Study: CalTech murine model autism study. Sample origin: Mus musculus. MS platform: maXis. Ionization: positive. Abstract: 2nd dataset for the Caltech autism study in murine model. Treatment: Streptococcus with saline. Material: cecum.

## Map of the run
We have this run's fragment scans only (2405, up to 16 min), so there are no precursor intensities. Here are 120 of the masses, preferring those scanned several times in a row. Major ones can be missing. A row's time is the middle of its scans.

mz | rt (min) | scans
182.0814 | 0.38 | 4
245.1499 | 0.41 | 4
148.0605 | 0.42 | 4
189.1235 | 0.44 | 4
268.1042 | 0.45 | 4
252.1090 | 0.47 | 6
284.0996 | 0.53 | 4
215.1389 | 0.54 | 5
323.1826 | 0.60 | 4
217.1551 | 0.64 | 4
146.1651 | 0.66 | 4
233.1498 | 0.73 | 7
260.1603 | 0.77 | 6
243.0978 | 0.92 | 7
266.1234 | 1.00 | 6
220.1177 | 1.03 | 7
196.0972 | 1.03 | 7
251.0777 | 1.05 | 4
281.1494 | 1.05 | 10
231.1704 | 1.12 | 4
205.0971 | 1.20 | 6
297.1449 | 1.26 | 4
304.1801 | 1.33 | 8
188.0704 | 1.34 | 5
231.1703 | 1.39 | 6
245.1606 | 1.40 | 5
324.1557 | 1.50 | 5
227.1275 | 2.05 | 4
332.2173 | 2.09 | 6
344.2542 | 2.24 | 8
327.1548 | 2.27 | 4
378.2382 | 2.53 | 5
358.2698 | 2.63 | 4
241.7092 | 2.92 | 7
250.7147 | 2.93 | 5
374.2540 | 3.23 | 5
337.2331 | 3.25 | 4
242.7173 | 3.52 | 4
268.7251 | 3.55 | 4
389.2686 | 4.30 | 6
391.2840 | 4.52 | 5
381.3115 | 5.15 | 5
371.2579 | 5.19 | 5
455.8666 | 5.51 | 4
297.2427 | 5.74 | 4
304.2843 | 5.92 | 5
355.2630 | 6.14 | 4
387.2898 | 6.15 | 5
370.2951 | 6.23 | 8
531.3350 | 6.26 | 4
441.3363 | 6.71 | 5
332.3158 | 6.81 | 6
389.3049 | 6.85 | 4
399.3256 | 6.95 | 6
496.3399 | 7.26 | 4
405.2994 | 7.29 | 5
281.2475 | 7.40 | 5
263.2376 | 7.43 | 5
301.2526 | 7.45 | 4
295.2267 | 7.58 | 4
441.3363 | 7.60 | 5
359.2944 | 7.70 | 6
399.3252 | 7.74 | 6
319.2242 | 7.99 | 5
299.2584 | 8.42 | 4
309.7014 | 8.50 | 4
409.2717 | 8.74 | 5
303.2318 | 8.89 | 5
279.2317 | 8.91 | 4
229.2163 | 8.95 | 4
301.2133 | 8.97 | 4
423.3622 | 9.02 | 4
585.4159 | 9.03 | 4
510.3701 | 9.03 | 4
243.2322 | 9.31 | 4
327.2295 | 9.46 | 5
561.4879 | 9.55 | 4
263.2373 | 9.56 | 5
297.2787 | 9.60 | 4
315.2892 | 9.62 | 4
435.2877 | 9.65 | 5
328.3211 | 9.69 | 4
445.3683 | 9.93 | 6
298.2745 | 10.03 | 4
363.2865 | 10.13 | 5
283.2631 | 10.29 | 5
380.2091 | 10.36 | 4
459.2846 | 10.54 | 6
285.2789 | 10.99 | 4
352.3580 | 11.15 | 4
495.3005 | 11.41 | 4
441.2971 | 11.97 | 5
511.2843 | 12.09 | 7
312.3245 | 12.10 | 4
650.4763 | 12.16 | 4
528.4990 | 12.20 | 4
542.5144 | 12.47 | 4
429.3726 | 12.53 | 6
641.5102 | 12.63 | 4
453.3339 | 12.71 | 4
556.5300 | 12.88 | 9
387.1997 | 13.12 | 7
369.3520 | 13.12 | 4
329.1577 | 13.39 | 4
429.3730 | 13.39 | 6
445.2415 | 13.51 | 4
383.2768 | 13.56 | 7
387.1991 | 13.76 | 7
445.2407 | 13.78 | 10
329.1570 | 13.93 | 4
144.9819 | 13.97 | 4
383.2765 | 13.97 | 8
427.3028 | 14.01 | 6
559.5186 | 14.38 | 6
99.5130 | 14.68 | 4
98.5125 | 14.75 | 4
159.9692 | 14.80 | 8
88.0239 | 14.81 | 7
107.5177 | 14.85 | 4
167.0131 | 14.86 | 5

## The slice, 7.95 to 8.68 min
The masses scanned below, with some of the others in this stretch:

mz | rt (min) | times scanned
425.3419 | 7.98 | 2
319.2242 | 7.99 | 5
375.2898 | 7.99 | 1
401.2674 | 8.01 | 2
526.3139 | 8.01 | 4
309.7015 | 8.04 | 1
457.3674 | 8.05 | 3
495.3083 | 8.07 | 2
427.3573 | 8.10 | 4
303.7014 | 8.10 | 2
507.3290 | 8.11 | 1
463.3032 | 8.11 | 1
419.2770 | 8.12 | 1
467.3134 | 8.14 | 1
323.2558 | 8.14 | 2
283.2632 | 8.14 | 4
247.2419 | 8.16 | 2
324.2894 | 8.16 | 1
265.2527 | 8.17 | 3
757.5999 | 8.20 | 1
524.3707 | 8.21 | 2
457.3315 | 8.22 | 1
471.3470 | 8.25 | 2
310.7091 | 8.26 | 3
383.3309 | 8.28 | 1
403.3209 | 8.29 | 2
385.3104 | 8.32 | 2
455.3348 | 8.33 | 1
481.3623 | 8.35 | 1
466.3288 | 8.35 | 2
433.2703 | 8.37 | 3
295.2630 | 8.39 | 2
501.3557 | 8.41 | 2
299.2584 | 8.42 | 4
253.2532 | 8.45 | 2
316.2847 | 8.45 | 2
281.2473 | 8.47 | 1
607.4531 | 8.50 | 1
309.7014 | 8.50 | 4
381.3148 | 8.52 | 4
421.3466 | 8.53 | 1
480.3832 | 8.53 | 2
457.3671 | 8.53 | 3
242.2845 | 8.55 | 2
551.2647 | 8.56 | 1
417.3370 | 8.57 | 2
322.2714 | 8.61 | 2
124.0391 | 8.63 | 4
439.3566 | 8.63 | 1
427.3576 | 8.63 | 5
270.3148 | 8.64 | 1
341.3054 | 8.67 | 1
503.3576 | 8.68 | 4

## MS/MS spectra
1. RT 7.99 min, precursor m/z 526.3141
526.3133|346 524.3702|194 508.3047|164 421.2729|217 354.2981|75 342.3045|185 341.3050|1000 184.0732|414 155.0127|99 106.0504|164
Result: Lipid LPS 18:0 (C24H48NO9P, [M+H]+); chains and positions are not fixed.
Peaks:
526.3133 = C24H49NO9P+ (precursor)
508.3047 = C24H47NO8P+ loss of H2O
421.2729 = C21H42O6P+
341.3050 = C21H41O3+
184.0732 = C5H15NO4P+
106.0504 = C3H8NO3+

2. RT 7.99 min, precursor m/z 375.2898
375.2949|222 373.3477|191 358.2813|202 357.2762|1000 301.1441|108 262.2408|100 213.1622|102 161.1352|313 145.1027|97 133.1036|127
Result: Composition C24H39O3+; not identified further.

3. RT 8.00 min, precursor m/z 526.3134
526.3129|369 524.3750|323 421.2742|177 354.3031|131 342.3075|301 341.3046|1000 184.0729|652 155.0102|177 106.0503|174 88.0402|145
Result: Lipid LPS 18:0 (C24H48NO9P, [M+H]+); chains and positions are not fixed.
Peaks:
526.3129 = C24H49NO9P+ (precursor)
341.3046 = C21H41O3+
184.0729 = C5H15NO4P+
155.0102 = C3H8O5P+
106.0503 = C3H8NO3+
88.0402 = C3H6NO2+

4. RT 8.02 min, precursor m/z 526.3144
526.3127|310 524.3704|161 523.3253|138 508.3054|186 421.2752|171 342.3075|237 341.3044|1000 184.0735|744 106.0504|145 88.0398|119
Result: Lipid LPS 18:0 (C24H48NO9P, [M+H]+); chains and positions are not fixed.
Peaks:
526.3127 = C24H49NO9P+ (precursor)
508.3054 = C24H47NO8P+ loss of H2O
341.3044 = C21H41O3+
184.0735 = C5H15NO4P+
106.0504 = C3H8NO3+
88.0398 = C3H6NO2+

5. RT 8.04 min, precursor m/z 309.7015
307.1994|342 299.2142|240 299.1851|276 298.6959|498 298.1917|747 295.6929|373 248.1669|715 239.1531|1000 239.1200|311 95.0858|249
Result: Fragments with one fitting formula: 95.0858 C7H11+. No formula scored well. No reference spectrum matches.

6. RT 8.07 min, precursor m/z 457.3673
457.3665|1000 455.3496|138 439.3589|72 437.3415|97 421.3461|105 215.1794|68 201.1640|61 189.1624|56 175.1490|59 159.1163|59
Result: C30H49O3+; most likely C30H48O3 as [M+H]+. No structure assigned.
Peaks:
457.3665 = C30H49O3+ (precursor)
439.3589 = C30H47O2+ loss of H2O
421.3461 = C30H45O+ loss of 2 H2O
215.1794 = C16H23+
201.1640 = C15H21+
175.1490 = C13H19+
159.1163 = C12H15+

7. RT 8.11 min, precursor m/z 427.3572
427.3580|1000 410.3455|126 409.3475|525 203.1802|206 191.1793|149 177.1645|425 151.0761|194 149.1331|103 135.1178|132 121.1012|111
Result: Composition C29H47O2+; not identified further.
Peaks:
427.3580 = C29H47O2+ (precursor)
409.3475 = C29H45O+ loss of H2O
203.1802 = C15H23+
191.1793 = C14H23+
177.1645 = C13H21+
151.0761 = C9H11O2+
149.1331 = C11H17+
135.1178 = C10H15+
121.1012 = C9H13+

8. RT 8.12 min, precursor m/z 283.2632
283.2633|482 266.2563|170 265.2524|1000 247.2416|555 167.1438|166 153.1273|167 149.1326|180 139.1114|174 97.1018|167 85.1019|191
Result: Composition C18H35O2+; not identified further.
Peaks:
283.2633 = C18H35O2+ (precursor)
265.2524 = C18H33O+ loss of H2O
247.2416 = C18H31+ loss of 2 H2O
167.1438 = C11H19O+
153.1273 = C10H17O+
149.1326 = C11H17+
139.1114 = C9H15O+
97.1018 = C7H13+
85.1019 = C6H13+

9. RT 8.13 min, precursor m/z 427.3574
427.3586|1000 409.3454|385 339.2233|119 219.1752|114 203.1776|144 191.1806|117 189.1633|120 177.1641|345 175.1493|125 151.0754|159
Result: Composition C29H47O2+; not identified further.
Peaks:
427.3586 = C29H47O2+ (precursor)
409.3454 = C29H45O+ loss of H2O
219.1752 = C15H23O+
189.1633 = C14H21+
177.1641 = C13H21+
151.0754 = C9H11O2+

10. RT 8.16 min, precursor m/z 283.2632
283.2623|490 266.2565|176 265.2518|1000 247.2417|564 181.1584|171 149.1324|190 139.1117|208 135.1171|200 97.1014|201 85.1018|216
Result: Composition C18H35O2+; not identified further.
Peaks:
283.2623 = C18H35O2+ (precursor)
265.2518 = C18H33O+ loss of H2O
247.2417 = C18H31+ loss of 2 H2O
181.1584 = C12H21O+
149.1324 = C11H17+
139.1117 = C9H15O+
135.1171 = C10H15+
97.1014 = C7H13+
85.1018 = C6H13+

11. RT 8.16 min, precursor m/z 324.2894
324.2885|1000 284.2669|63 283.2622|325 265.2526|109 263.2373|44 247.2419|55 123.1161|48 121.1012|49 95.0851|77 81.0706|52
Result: Composition C20H38NO2+; not identified further.
Peaks:
324.2885 = C20H38NO2+ (precursor)
283.2622 = C18H35O2+ loss of C2H3N
265.2526 = C18H33O+ loss of C2H5NO
263.2373 = C18H31O+ loss of C2H7NO
247.2419 = C18H31+ loss of C2H7NO2
123.1161 = C9H15+
121.1012 = C9H13+
95.0851 = C7H11+
81.0706 = C6H9+

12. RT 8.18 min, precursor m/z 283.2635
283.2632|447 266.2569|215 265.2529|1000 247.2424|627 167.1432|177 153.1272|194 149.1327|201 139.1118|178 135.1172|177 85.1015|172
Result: Composition C18H35O2+; not identified further.
Peaks:
283.2632 = C18H35O2+ (precursor)
265.2529 = C18H33O+ loss of H2O
247.2424 = C18H31+ loss of 2 H2O
167.1432 = C11H19O+
153.1272 = C10H17O+
149.1327 = C11H17+
139.1118 = C9H15O+
135.1172 = C10H15+
85.1015 = C6H13+

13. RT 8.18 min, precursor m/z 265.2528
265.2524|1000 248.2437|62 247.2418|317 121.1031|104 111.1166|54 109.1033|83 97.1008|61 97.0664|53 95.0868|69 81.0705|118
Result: Composition C18H33O+; not identified further.
Peaks:
265.2524 = C18H33O+ (precursor)
247.2418 = C18H31+ loss of H2O
111.1166 = C8H15+
97.1008 = C7H13+
81.0705 = C6H9+

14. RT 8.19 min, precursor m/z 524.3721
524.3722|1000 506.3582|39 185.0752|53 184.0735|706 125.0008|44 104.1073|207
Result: [M+H]+ of LPC 18:0, C26H54NO7P (rule-based lipid annotation).
Peaks:
524.3722 = C26H55NO7P+ (precursor)
184.0735 = C5H15NO4P+
125.0008 = C2H6O4P+
104.1073 = C5H14NO+

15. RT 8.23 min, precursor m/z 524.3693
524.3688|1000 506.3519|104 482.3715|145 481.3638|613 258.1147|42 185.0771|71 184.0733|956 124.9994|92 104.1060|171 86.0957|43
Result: Lipid: LPC 18:0 (C26H54NO7P, [M+H]+).
Peaks:
524.3688 = C26H55NO7P+ (precursor)
481.3638 = C25H54O6P+ loss of HNCO
184.0733 = C5H15NO4P+
124.9994 = C2H6O4P+
86.0957 = C5H12N+

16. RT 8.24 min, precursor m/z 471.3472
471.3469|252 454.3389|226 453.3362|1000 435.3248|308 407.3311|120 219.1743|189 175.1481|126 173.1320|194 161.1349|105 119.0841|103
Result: Composition C30H47O4+; not identified further.
Peaks:
471.3469 = C30H47O4+ (precursor)
453.3362 = C30H45O3+ loss of H2O
435.3248 = C30H43O2+ loss of 2 H2O
407.3311 = C29H43O+ loss of CH2O2 + H2O
219.1743 = C15H23O+
175.1481 = C13H19+
173.1320 = C13H17+

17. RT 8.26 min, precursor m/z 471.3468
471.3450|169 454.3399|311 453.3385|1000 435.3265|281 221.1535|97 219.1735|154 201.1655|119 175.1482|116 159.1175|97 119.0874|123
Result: Composition C30H47O4+; not identified further.
Peaks:
471.3450 = C30H47O4+ (precursor)
453.3385 = C30H45O3+ loss of H2O
435.3265 = C30H43O2+ loss of 2 H2O
221.1535 = C14H21O2+
219.1735 = C15H23O+
175.1482 = C13H19+
159.1175 = C12H15+

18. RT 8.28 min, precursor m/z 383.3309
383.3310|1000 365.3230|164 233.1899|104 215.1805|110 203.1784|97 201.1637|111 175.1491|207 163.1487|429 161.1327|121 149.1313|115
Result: Composition C27H43O+; not identified further. Class: Steroids and steroid derivatives.
Peaks:
383.3310 = C27H43O+ (precursor)
233.1899 = C16H25O+
215.1805 = C16H23+
201.1637 = C15H21+
175.1491 = C13H19+
163.1487 = C12H19+
161.1327 = C12H17+

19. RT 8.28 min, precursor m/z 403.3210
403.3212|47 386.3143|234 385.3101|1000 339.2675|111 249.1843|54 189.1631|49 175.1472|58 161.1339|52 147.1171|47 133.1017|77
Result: Composition C26H43O3+; not identified further.
Peaks:
403.3212 = C26H43O3+ (precursor)
385.3101 = C26H41O2+ loss of H2O
339.2675 = C24H35O+
249.1843 = C16H25O2+
189.1631 = C14H21+
147.1171 = C11H15+
133.1017 = C10H13+

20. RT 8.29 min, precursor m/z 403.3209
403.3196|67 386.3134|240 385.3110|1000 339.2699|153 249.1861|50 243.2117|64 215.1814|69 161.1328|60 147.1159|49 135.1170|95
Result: Composition C26H43O3+; not identified further. Class: Steroids and steroid derivatives.
Peaks:
403.3196 = C26H43O3+ (precursor)
385.3110 = C26H41O2+ loss of H2O
339.2699 = C24H35O+
249.1861 = C16H25O2+
243.2117 = C18H27+
161.1328 = C12H17+
135.1170 = C10H15+

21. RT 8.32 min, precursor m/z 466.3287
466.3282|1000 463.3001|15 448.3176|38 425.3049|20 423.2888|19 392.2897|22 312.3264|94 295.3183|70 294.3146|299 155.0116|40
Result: C23H49NO6P+; most likely C23H48NO6P as [M+H]+. No structure assigned. Class: Glycerophospholipids.
Peaks:
466.3282 = C23H49NO6P+ (precursor)
448.3176 = C23H47NO5P+ loss of H2O
425.3049 = C21H46O6P+ loss of C2H3N
423.2888 = C21H44O6P+ loss of C2H5N
312.3264 = C20H42NO+
294.3146 = C20H40N+
Candidates for C23H48NO6P [M+H]+, with the chance of each:
CCCCCCCCC=CCCCCCCCCNCCOP(=O)(O)OCC(O)CO (in silico): 0.09
not listed: 0.91

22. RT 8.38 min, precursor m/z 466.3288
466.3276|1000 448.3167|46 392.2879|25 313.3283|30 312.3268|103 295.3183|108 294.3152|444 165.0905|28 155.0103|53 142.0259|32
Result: C23H49NO6P+; most likely C23H48NO6P as [M+H]+. No structure assigned.
Peaks:
466.3276 = C23H49NO6P+ (precursor)
312.3268 = C20H42NO+
294.3152 = C20H40N+
165.0905 = C10H13O2+
155.0103 = C3H8O5P+
142.0259 = C2H9NO4P+
Candidates for C23H48NO6P [M+H]+, with the chance of each:
CCCCCCCCC=CCCCCCCCCNCCOP(=O)(O)OCC(O)CO (in silico): 0.09
not listed: 0.91

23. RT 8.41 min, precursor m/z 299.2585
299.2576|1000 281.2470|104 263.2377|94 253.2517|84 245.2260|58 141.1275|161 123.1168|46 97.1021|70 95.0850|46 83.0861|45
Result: Composition C18H35O3+; not identified further.
Peaks:
299.2576 = C18H35O3+ (precursor)
281.2470 = C18H33O2+ loss of H2O
263.2377 = C18H31O+ loss of 2 H2O
253.2517 = C17H33O+ loss of CH2O2
245.2260 = C18H29+ loss of 3 H2O
141.1275 = C9H17O+
123.1168 = C9H15+
97.1021 = C7H13+
95.0850 = C7H11+
83.0861 = C6H11+

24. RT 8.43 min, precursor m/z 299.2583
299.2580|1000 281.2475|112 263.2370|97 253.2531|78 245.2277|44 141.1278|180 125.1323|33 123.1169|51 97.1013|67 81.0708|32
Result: Composition C18H35O3+; not identified further.
Peaks:
299.2580 = C18H35O3+ (precursor)
281.2475 = C18H33O2+ loss of H2O
263.2370 = C18H31O+ loss of 2 H2O
253.2531 = C17H33O+ loss of CH2O2
245.2277 = C18H29+ loss of 3 H2O
141.1278 = C9H17O+
125.1323 = C9H17+
123.1169 = C9H15+
97.1013 = C7H13+
81.0708 = C6H9+

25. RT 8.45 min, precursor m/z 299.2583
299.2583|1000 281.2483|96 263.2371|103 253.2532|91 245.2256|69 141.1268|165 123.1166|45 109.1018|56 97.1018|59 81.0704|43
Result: Composition C18H35O3+; not identified further.
Peaks:
299.2583 = C18H35O3+ (precursor)
281.2483 = C18H33O2+ loss of H2O
263.2371 = C18H31O+ loss of 2 H2O
253.2532 = C17H33O+ loss of CH2O2
245.2256 = C18H29+ loss of 3 H2O
141.1268 = C9H17O+
123.1166 = C9H15+
109.1018 = C8H13+
97.1018 = C7H13+
81.0704 = C6H9+

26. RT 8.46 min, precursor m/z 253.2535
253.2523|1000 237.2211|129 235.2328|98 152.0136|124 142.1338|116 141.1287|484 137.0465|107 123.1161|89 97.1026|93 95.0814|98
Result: Tentative composition C17H33O+. May be an in-source fragment.

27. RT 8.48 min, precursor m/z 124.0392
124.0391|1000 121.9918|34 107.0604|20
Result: Composition C6H6NO2+; not identified further. This scan alone may not settle the call.

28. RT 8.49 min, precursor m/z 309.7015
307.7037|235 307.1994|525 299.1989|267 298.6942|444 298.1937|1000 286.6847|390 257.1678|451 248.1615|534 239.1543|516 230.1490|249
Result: No formula scored well. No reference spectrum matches.

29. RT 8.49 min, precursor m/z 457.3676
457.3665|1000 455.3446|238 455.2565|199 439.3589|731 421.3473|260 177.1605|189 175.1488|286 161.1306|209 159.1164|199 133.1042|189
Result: Composition C30H49O3+; not identified further.

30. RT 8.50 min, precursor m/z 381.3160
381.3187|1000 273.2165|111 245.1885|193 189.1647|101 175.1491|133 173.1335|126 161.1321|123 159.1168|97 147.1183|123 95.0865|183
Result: Fragments with one fitting formula: 161.1321 C12H17+, 159.1168 C12H15+. No formula scored well. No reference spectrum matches.

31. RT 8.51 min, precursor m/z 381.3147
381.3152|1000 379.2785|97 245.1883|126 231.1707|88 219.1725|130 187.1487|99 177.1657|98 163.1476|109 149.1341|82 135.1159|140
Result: Tentative composition C27H41O+. This scan alone may not settle the call.

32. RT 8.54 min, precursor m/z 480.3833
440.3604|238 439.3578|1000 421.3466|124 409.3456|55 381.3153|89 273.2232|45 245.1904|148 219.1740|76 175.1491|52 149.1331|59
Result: Tentative composition C32H50NO2+. This ion alone may not settle the call.
Peaks:
439.3578 = C30H47O2+ loss of C2H3N
421.3466 = C30H45O+ loss of C2H5NO
409.3456 = C29H45O+ loss of C3H5NO
381.3153 = C27H41O+ loss of C5H9NO
245.1904 = C17H25O+
219.1740 = C15H23O+
175.1491 = C13H19+
149.1331 = C11H17+

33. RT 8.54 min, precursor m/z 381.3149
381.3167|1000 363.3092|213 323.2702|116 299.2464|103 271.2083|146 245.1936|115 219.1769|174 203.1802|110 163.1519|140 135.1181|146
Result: Tentative composition C27H41O+.

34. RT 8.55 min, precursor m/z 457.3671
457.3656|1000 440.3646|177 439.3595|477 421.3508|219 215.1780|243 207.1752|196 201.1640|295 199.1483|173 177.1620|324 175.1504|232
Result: Composition C30H49O3+; not identified further.

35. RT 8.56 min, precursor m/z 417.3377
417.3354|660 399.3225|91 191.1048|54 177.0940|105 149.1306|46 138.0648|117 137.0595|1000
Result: C27H45O3+; most likely C27H44O3 as [M+H]+. No structure assigned. This scan alone may not settle the call.
Peaks:
417.3354 = C27H45O3+ (precursor)
137.0595 = C8H9O2+

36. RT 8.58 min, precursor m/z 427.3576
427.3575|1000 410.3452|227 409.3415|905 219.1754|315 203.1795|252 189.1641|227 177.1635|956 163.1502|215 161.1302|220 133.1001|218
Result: Composition C29H47O2+; not identified further. This scan alone may not settle the call.

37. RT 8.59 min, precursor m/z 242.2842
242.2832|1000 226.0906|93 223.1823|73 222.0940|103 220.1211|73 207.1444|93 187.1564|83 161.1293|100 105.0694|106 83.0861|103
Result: Composition C16H36N+; not identified further.

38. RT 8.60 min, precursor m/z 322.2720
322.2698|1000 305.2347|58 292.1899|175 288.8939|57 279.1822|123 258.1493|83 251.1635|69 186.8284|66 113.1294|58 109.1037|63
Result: No formula scored well. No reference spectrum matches.

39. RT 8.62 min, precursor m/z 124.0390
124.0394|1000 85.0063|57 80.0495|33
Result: Composition C6H6NO2+; not identified further. This scan alone may not settle the call.

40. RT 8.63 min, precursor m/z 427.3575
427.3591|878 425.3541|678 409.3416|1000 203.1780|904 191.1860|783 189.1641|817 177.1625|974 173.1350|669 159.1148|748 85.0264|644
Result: Composition C29H47O2+; not identified further. Much of the strong signal is not assigned to this ion.

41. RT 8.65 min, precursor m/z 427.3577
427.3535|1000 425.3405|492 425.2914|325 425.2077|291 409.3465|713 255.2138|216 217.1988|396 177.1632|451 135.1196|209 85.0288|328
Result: Mass differences fit H2O to 409.3465. Candidate ion formulas, none certain: C29H47O2+ 0.83. Under C29H47O2+: fragments: 409.3465 C29H45O+, 177.1632 C13H21+, 85.0288 C4H5O2+. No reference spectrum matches.

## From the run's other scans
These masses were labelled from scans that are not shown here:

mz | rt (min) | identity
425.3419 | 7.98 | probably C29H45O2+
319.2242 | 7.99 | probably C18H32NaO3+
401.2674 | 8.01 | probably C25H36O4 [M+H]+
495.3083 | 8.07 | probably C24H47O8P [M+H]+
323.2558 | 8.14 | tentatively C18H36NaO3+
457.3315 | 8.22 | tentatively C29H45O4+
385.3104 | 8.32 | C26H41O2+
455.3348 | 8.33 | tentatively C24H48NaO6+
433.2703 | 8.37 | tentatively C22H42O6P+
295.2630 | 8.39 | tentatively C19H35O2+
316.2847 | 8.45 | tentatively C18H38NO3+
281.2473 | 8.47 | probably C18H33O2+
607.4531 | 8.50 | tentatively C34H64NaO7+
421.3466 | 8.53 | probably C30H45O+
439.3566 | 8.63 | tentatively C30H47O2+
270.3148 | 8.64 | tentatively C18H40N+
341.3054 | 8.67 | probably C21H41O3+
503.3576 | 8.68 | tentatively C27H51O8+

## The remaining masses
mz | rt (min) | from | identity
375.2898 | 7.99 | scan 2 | probably C24H39O3+
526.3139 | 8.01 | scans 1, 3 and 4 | LPS 18:0, C24H48NO9P [M+H]+
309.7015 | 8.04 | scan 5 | unassigned
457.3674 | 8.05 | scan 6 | probably C30H48O3 [M+H]+
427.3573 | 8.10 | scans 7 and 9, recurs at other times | C29H47O2+ (perhaps background, or a peak's tail)
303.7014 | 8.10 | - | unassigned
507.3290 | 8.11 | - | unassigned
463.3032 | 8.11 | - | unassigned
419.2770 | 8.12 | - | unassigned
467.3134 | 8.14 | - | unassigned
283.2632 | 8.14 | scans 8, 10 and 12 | C18H35O2+
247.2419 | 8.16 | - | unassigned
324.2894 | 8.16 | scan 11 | C20H38NO2+
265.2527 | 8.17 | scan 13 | C18H33O+
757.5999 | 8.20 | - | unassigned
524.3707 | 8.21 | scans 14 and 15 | LPC 18:0, C26H54NO7P [M+H]+
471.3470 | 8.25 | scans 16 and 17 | C30H47O4+
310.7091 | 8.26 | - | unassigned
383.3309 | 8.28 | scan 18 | C27H43O+
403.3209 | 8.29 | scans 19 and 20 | C26H43O3+
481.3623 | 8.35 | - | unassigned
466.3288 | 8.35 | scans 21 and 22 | probably C23H48NO6P [M+H]+
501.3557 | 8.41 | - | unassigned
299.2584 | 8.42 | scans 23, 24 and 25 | C18H35O3+
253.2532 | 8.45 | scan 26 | tentatively C17H33O+
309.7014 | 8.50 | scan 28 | unassigned
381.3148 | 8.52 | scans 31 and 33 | tentatively C27H41O+
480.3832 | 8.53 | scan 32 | tentatively C32H50NO2+
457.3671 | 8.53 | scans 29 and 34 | probably C30H49O3+
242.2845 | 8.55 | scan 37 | probably C16H36N+
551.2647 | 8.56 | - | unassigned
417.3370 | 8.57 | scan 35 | probably C27H44O3 [M+H]+
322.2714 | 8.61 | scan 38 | unassigned
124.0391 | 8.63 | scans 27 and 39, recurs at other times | probably C6H6NO2+ (perhaps background, or a peak's tail)
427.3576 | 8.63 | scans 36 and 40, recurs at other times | probably C29H47O2+ (perhaps background, or a peak's tail)